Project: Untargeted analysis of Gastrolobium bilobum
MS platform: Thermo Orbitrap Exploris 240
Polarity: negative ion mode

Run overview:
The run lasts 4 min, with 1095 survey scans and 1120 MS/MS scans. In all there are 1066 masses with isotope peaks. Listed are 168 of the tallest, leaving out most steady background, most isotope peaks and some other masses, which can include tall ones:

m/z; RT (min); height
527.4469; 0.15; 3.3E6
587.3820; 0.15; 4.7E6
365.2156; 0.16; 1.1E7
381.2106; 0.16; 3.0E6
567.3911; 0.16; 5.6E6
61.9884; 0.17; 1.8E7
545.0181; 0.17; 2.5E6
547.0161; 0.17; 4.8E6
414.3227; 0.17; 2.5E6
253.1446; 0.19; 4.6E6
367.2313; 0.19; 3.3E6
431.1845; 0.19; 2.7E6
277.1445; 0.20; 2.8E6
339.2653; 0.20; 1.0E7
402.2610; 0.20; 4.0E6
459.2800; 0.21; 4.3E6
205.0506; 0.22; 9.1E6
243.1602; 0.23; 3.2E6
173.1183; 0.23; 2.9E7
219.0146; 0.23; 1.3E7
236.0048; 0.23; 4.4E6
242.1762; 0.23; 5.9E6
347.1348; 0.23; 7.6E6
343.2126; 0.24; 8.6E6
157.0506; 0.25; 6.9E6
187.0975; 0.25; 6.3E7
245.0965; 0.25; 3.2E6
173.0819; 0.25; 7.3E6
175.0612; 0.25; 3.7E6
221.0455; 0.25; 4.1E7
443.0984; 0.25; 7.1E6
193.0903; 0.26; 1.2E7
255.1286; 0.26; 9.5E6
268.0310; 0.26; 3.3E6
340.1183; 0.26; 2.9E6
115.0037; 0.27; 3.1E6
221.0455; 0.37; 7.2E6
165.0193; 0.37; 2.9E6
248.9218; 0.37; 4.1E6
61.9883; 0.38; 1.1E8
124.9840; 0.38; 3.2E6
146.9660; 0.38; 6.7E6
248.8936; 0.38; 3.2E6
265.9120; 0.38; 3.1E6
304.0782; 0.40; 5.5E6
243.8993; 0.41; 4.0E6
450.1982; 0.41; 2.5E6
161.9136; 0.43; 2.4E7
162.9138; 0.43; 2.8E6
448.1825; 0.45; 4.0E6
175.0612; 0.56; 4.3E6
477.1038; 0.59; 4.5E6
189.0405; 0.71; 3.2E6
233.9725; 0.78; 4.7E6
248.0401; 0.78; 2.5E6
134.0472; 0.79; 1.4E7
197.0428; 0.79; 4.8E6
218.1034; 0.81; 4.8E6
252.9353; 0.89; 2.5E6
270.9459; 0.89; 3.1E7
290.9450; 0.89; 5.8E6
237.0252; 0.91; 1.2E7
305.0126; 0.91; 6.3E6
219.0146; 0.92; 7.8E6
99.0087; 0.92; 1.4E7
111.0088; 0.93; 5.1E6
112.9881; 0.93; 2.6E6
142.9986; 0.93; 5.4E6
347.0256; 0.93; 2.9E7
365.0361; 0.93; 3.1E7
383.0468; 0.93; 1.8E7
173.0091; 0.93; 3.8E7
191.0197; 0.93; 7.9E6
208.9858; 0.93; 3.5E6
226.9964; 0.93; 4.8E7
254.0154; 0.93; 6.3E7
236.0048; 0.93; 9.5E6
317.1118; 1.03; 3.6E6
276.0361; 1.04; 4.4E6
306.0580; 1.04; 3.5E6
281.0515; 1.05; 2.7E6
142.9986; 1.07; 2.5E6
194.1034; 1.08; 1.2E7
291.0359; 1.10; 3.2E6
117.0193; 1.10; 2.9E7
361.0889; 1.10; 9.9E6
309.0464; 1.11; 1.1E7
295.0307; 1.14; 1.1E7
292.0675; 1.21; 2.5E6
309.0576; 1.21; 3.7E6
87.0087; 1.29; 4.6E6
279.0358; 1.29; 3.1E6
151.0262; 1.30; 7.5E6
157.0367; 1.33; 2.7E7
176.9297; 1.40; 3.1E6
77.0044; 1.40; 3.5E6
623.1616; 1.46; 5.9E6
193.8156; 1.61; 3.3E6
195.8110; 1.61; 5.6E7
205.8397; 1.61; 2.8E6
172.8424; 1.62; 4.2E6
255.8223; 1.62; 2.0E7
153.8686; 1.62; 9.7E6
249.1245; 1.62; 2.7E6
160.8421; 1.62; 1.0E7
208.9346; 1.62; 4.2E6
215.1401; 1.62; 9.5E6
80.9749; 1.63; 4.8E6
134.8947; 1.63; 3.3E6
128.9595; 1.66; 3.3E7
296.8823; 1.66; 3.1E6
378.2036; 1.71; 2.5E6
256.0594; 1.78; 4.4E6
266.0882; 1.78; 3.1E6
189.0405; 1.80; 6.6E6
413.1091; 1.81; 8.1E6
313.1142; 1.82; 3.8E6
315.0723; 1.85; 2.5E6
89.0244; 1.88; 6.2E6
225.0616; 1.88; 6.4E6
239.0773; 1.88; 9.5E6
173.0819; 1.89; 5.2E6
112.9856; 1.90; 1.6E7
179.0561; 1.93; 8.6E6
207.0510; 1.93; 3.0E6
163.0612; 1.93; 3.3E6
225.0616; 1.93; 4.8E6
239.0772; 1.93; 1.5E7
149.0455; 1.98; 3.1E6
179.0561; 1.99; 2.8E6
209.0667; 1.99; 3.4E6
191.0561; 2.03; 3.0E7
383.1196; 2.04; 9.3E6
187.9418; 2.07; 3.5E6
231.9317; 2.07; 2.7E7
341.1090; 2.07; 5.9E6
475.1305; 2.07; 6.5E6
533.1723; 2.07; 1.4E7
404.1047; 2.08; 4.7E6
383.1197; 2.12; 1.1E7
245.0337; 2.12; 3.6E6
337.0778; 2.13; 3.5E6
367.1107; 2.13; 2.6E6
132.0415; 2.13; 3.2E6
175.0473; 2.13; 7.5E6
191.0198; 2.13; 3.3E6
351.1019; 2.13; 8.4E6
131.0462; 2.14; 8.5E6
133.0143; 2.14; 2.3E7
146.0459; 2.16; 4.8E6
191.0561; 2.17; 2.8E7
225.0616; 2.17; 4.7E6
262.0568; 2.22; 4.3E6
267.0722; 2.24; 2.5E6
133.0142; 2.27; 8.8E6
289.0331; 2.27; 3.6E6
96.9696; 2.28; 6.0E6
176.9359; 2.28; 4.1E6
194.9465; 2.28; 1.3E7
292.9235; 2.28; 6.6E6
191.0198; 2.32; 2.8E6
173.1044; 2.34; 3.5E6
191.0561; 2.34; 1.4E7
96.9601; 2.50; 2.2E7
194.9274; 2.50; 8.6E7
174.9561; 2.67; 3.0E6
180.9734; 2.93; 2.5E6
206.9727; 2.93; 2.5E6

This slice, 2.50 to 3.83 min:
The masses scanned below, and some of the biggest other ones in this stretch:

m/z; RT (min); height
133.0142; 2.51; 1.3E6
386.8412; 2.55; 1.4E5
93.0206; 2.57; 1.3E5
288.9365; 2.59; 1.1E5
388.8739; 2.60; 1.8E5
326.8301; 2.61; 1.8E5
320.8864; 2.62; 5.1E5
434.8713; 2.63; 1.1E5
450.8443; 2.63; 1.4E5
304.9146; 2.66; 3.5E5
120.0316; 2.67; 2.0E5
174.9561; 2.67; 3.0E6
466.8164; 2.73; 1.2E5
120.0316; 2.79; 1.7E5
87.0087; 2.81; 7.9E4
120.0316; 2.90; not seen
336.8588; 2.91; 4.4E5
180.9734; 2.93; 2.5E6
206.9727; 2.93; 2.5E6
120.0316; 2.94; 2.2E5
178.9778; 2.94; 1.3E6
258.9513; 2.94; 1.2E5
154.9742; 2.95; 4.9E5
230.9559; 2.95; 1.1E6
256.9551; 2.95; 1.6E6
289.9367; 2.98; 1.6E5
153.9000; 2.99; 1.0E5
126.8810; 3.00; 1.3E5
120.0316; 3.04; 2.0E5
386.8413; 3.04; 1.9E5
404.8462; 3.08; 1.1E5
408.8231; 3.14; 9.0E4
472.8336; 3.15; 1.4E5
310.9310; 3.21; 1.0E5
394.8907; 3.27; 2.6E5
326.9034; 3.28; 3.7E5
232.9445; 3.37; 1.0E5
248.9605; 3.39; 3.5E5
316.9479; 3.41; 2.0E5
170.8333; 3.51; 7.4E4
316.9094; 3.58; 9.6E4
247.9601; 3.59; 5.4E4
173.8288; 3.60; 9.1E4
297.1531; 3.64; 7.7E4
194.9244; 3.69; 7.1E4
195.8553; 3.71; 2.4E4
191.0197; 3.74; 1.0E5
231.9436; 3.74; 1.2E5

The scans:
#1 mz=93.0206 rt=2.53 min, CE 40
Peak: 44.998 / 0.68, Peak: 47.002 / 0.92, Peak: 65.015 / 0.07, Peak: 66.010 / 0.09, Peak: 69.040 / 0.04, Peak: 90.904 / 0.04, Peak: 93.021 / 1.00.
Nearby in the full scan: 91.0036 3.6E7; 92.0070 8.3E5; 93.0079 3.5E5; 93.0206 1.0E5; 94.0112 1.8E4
Tentative composition C3HN4-. Possibly formed in the source. Much of the strong signal is not assigned to this ion. The spectrum may be mixed.

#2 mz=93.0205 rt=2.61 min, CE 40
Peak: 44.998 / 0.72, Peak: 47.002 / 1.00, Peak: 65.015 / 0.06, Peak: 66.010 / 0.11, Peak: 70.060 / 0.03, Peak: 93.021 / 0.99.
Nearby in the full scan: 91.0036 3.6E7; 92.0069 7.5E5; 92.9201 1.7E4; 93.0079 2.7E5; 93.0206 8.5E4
Composition C3HN4-; not identified further. Possibly formed in the source. Much of the strong signal is not assigned to this ion. The spectrum may be mixed.

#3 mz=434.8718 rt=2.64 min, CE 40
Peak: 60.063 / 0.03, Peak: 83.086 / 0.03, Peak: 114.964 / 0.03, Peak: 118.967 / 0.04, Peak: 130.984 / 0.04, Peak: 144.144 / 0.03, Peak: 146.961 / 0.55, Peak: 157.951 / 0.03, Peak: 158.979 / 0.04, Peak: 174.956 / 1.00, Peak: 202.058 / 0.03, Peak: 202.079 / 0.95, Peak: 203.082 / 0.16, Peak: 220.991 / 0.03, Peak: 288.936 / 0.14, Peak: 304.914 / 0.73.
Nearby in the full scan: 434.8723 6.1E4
Likely inorganic or metal-containing ion. Estimated probability 0.80.

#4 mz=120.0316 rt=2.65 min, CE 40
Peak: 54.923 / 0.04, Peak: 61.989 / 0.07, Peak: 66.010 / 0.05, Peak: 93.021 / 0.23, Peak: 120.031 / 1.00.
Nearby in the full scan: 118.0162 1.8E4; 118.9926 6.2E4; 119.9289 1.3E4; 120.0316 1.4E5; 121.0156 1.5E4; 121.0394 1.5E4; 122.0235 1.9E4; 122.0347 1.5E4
Composition C4H2N5-; not identified further. Estimated probability 1.00.

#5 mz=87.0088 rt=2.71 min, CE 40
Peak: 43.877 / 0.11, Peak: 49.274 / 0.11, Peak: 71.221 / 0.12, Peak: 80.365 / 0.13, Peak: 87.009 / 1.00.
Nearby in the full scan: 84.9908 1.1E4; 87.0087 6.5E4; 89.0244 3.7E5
Tentative composition C3H3O3-. Possibly formed in the source.

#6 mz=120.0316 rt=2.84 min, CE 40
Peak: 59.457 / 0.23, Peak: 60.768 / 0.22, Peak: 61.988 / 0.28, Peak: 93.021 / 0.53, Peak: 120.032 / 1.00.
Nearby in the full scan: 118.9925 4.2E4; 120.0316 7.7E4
Composition C4H2N5-; not identified further.

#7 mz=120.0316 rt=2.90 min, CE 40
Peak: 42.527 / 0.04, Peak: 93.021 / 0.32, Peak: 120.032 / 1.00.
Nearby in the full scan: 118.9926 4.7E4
Ion C4H2N5-, likely [M-H]- of C4H3N5; structure open. This scan alone may not settle the call. Estimated probability 0.92.
Candidates for C4H3N5 [M-H]-, with the chance of each: 7H-imidazo[4,5-e][1,2,4]triazine, c1nnc2[nH]cnc2n1: 0.04; 1H-imidazo[4,5-d]imidazol-5-imine, N=C1N=c2nc[nH]c2=N1: 0.03; 4-amino-1,3,5-triazine-2-carbonitrile, N#Cc1ncnc(N)n1: 0.03; something else: 0.90

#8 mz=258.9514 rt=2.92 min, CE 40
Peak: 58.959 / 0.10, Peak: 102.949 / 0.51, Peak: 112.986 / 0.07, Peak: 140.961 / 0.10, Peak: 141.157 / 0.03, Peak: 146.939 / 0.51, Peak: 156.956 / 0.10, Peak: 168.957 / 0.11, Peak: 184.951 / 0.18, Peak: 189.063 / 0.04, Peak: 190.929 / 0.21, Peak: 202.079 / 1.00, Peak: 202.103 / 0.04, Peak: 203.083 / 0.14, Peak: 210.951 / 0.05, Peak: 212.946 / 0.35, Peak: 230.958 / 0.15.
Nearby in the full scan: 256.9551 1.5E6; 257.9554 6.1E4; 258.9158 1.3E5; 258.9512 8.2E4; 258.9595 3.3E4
Likely inorganic or metal-containing ion. Estimated probability 0.65. The spectrum may be mixed.

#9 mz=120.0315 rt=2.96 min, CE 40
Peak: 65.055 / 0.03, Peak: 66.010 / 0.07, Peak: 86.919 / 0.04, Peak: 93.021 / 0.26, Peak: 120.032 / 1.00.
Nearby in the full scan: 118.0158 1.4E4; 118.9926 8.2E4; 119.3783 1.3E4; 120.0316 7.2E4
Ion C4H2N5-, likely [M-H]- of C4H3N5; structure open. Estimated probability 0.95.
Candidates for C4H3N5 [M-H]-, with the chance of each: 2H-triazolo[4,5-d]pyrimidine, c1ncc2n[nH]nc2n1: 0.15; 6-amino-1,2,4-triazine-3-carbonitrile, N#Cc1ncc(N)nn1: 0.04; something else: 0.81

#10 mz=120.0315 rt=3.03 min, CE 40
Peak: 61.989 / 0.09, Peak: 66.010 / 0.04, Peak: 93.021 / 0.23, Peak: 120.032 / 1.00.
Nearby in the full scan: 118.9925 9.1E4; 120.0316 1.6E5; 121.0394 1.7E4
Composition C4H2N5-; not identified further. Estimated probability 1.00.

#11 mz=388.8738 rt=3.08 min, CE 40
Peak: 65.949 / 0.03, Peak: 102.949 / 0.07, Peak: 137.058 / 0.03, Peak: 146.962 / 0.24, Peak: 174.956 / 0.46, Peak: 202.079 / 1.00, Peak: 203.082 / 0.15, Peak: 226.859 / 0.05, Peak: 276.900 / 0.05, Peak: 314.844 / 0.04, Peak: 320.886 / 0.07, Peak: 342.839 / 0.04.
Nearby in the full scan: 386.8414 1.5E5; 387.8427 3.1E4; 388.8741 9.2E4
Likely inorganic or metal-containing ion. Estimated probability 0.80.

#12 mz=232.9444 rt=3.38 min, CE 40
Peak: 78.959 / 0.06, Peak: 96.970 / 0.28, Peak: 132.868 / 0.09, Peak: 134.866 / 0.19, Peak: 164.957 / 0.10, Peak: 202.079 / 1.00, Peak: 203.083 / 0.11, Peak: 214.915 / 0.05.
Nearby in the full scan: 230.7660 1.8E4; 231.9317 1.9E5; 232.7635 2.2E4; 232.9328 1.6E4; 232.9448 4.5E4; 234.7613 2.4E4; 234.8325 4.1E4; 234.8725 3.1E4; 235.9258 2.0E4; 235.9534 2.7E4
Likely inorganic or metal-containing ion. Estimated probability 0.65.

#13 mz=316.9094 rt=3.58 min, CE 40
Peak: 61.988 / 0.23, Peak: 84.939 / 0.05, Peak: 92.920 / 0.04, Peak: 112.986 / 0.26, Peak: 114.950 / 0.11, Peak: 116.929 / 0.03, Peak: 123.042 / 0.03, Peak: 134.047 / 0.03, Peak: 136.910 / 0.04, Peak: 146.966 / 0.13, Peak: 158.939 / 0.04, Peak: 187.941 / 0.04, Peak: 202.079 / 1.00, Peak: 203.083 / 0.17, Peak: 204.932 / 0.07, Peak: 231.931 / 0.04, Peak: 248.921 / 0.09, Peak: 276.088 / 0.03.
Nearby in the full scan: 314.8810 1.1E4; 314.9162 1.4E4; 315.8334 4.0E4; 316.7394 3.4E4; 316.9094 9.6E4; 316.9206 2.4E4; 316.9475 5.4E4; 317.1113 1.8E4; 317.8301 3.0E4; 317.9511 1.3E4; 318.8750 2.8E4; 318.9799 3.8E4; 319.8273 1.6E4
Likely inorganic or metal-containing ion. Estimated probability 0.80. The spectrum may be mixed.

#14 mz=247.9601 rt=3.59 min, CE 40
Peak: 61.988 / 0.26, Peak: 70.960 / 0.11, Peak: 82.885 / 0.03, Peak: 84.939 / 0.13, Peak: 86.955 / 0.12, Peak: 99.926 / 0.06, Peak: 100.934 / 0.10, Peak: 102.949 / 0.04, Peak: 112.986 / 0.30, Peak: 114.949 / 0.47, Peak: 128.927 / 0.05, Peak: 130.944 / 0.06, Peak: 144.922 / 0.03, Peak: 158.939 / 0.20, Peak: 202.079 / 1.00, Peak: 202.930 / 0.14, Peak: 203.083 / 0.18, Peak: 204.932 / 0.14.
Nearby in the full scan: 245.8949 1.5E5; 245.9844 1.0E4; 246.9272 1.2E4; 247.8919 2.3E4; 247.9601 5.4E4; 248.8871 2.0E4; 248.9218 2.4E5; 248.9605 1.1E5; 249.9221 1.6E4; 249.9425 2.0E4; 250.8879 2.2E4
Likely inorganic or metal-containing ion. Estimated probability 0.65.

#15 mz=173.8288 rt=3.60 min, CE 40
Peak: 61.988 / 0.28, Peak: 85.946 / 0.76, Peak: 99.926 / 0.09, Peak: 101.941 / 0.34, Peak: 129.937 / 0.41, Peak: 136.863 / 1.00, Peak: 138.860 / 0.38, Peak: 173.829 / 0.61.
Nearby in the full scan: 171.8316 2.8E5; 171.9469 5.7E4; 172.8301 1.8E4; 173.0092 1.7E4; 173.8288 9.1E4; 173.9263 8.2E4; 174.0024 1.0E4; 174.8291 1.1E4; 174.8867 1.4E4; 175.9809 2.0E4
Likely inorganic or metal-containing ion. Estimated probability 0.65. The spectrum may be mixed.

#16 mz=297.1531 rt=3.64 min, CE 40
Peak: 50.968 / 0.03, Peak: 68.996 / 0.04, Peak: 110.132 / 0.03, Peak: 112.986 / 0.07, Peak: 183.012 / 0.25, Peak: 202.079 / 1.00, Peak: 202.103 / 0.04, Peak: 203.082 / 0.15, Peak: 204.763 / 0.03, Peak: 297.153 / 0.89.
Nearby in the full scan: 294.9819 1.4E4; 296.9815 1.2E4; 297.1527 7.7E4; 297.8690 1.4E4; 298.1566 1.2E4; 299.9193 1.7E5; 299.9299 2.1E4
Ion C16H25O3S-, likely [M-H]- of C16H26O3S; structure open. Much of the strong signal is not assigned to this ion.

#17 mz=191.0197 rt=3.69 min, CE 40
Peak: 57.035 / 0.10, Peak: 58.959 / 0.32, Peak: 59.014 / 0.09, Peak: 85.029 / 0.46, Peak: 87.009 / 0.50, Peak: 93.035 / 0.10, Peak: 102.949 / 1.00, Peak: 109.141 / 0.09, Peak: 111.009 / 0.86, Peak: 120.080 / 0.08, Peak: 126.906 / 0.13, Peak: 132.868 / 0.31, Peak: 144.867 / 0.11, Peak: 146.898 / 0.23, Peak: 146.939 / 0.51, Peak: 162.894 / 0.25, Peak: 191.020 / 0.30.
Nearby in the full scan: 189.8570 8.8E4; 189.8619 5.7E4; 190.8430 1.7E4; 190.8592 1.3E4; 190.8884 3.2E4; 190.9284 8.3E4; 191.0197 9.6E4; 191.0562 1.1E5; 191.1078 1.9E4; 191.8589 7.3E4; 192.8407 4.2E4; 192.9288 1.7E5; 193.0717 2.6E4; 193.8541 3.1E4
Tentative composition C6H7O7-. The call may need more than this one scan. The spectrum may be mixed.

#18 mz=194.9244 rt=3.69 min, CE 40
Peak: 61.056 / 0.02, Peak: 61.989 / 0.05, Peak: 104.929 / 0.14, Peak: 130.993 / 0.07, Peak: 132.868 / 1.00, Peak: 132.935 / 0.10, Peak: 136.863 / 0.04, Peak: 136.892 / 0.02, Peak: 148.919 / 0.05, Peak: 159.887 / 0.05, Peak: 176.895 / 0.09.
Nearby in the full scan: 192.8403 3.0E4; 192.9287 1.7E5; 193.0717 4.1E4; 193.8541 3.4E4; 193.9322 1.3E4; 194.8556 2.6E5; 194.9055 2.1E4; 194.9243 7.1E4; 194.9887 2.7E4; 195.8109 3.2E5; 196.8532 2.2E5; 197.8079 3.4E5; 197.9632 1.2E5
Likely inorganic or metal-containing ion. Estimated probability 0.65. The spectrum may be mixed.

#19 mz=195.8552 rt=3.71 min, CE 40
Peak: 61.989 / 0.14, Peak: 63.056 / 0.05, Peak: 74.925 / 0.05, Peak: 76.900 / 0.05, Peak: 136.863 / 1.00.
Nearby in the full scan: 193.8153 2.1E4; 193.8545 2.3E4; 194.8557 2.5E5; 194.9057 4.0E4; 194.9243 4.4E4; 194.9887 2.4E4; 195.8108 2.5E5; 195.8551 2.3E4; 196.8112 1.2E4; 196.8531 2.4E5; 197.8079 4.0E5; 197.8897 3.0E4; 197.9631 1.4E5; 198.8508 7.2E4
Likely inorganic or metal-containing ion. Estimated probability 0.65. The spectrum may be mixed.

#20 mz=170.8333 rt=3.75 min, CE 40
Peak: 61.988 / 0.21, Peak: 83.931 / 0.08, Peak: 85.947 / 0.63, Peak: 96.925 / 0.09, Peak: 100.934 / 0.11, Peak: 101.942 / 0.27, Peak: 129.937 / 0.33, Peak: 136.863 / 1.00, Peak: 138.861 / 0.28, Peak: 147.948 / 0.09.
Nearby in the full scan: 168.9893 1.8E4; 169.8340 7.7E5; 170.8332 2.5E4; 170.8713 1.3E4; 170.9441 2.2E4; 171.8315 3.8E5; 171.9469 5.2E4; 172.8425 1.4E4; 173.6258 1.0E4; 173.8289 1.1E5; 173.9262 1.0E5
Likely inorganic or metal-containing ion. Estimated probability 0.80. The spectrum may be mixed.

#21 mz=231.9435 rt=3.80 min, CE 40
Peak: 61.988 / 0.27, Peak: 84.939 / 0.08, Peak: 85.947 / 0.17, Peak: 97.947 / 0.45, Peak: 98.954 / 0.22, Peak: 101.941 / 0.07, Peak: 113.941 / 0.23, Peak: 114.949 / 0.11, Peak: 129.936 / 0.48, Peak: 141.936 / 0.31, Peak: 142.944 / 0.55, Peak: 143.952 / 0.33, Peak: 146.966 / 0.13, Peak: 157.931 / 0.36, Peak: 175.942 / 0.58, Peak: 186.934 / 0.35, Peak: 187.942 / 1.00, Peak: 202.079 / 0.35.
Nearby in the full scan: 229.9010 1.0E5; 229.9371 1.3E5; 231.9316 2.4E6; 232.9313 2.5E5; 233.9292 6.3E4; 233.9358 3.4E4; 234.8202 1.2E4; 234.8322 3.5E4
Likely inorganic or metal-containing ion. Estimated probability 0.80. The spectrum may be mixed.

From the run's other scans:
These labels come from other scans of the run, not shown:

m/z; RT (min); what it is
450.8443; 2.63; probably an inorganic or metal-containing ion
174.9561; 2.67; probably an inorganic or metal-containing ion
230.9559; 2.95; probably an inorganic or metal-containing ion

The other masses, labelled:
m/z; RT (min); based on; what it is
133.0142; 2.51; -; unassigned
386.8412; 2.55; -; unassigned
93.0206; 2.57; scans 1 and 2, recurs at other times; tentatively C3HN4- (the spectrum may be mixed) (perhaps background, or a peak's tail)
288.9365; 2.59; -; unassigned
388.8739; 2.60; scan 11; probably an inorganic or metal-containing ion
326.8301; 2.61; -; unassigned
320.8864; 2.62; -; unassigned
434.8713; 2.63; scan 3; probably an inorganic or metal-containing ion
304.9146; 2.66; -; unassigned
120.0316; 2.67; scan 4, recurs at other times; C4H2N5- (perhaps background, or a peak's tail)
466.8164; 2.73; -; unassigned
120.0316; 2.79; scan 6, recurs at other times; probably C4H2N5- (perhaps background, or a peak's tail)
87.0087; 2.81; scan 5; tentatively C3H3O3-
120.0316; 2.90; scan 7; probably C4H3N5 [M-H]- (not in the survey scan, so doubtful)
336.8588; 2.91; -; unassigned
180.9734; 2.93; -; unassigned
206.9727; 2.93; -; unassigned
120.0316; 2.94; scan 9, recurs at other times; probably C4H3N5 [M-H]- (perhaps background, or a peak's tail)
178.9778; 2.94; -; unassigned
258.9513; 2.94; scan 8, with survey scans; probably an isotope peak of 256.9551
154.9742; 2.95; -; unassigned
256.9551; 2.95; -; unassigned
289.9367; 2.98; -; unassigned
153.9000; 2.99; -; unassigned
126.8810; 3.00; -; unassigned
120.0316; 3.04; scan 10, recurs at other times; C4H2N5- (perhaps background, or a peak's tail)
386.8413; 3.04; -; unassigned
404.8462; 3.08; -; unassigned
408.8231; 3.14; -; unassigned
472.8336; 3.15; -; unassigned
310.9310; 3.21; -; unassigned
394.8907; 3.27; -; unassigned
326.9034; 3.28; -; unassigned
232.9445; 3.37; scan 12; probably an inorganic or metal-containing ion
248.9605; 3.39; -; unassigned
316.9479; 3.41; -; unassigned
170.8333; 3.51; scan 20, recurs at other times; probably an inorganic or metal-containing ion (perhaps background, or a peak's tail)
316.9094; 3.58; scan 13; probably an inorganic or metal-containing ion
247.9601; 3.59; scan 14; probably an inorganic or metal-containing ion
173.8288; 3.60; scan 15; probably an inorganic or metal-containing ion
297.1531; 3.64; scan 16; probably C16H26O3S [M-H]- (the spectrum may be mixed)
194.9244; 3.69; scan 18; probably an inorganic or metal-containing ion
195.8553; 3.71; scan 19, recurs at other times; probably an inorganic or metal-containing ion (perhaps background, or a peak's tail)
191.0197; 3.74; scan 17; tentatively C6H7O7- (the spectrum may be mixed)
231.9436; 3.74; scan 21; probably an inorganic or metal-containing ion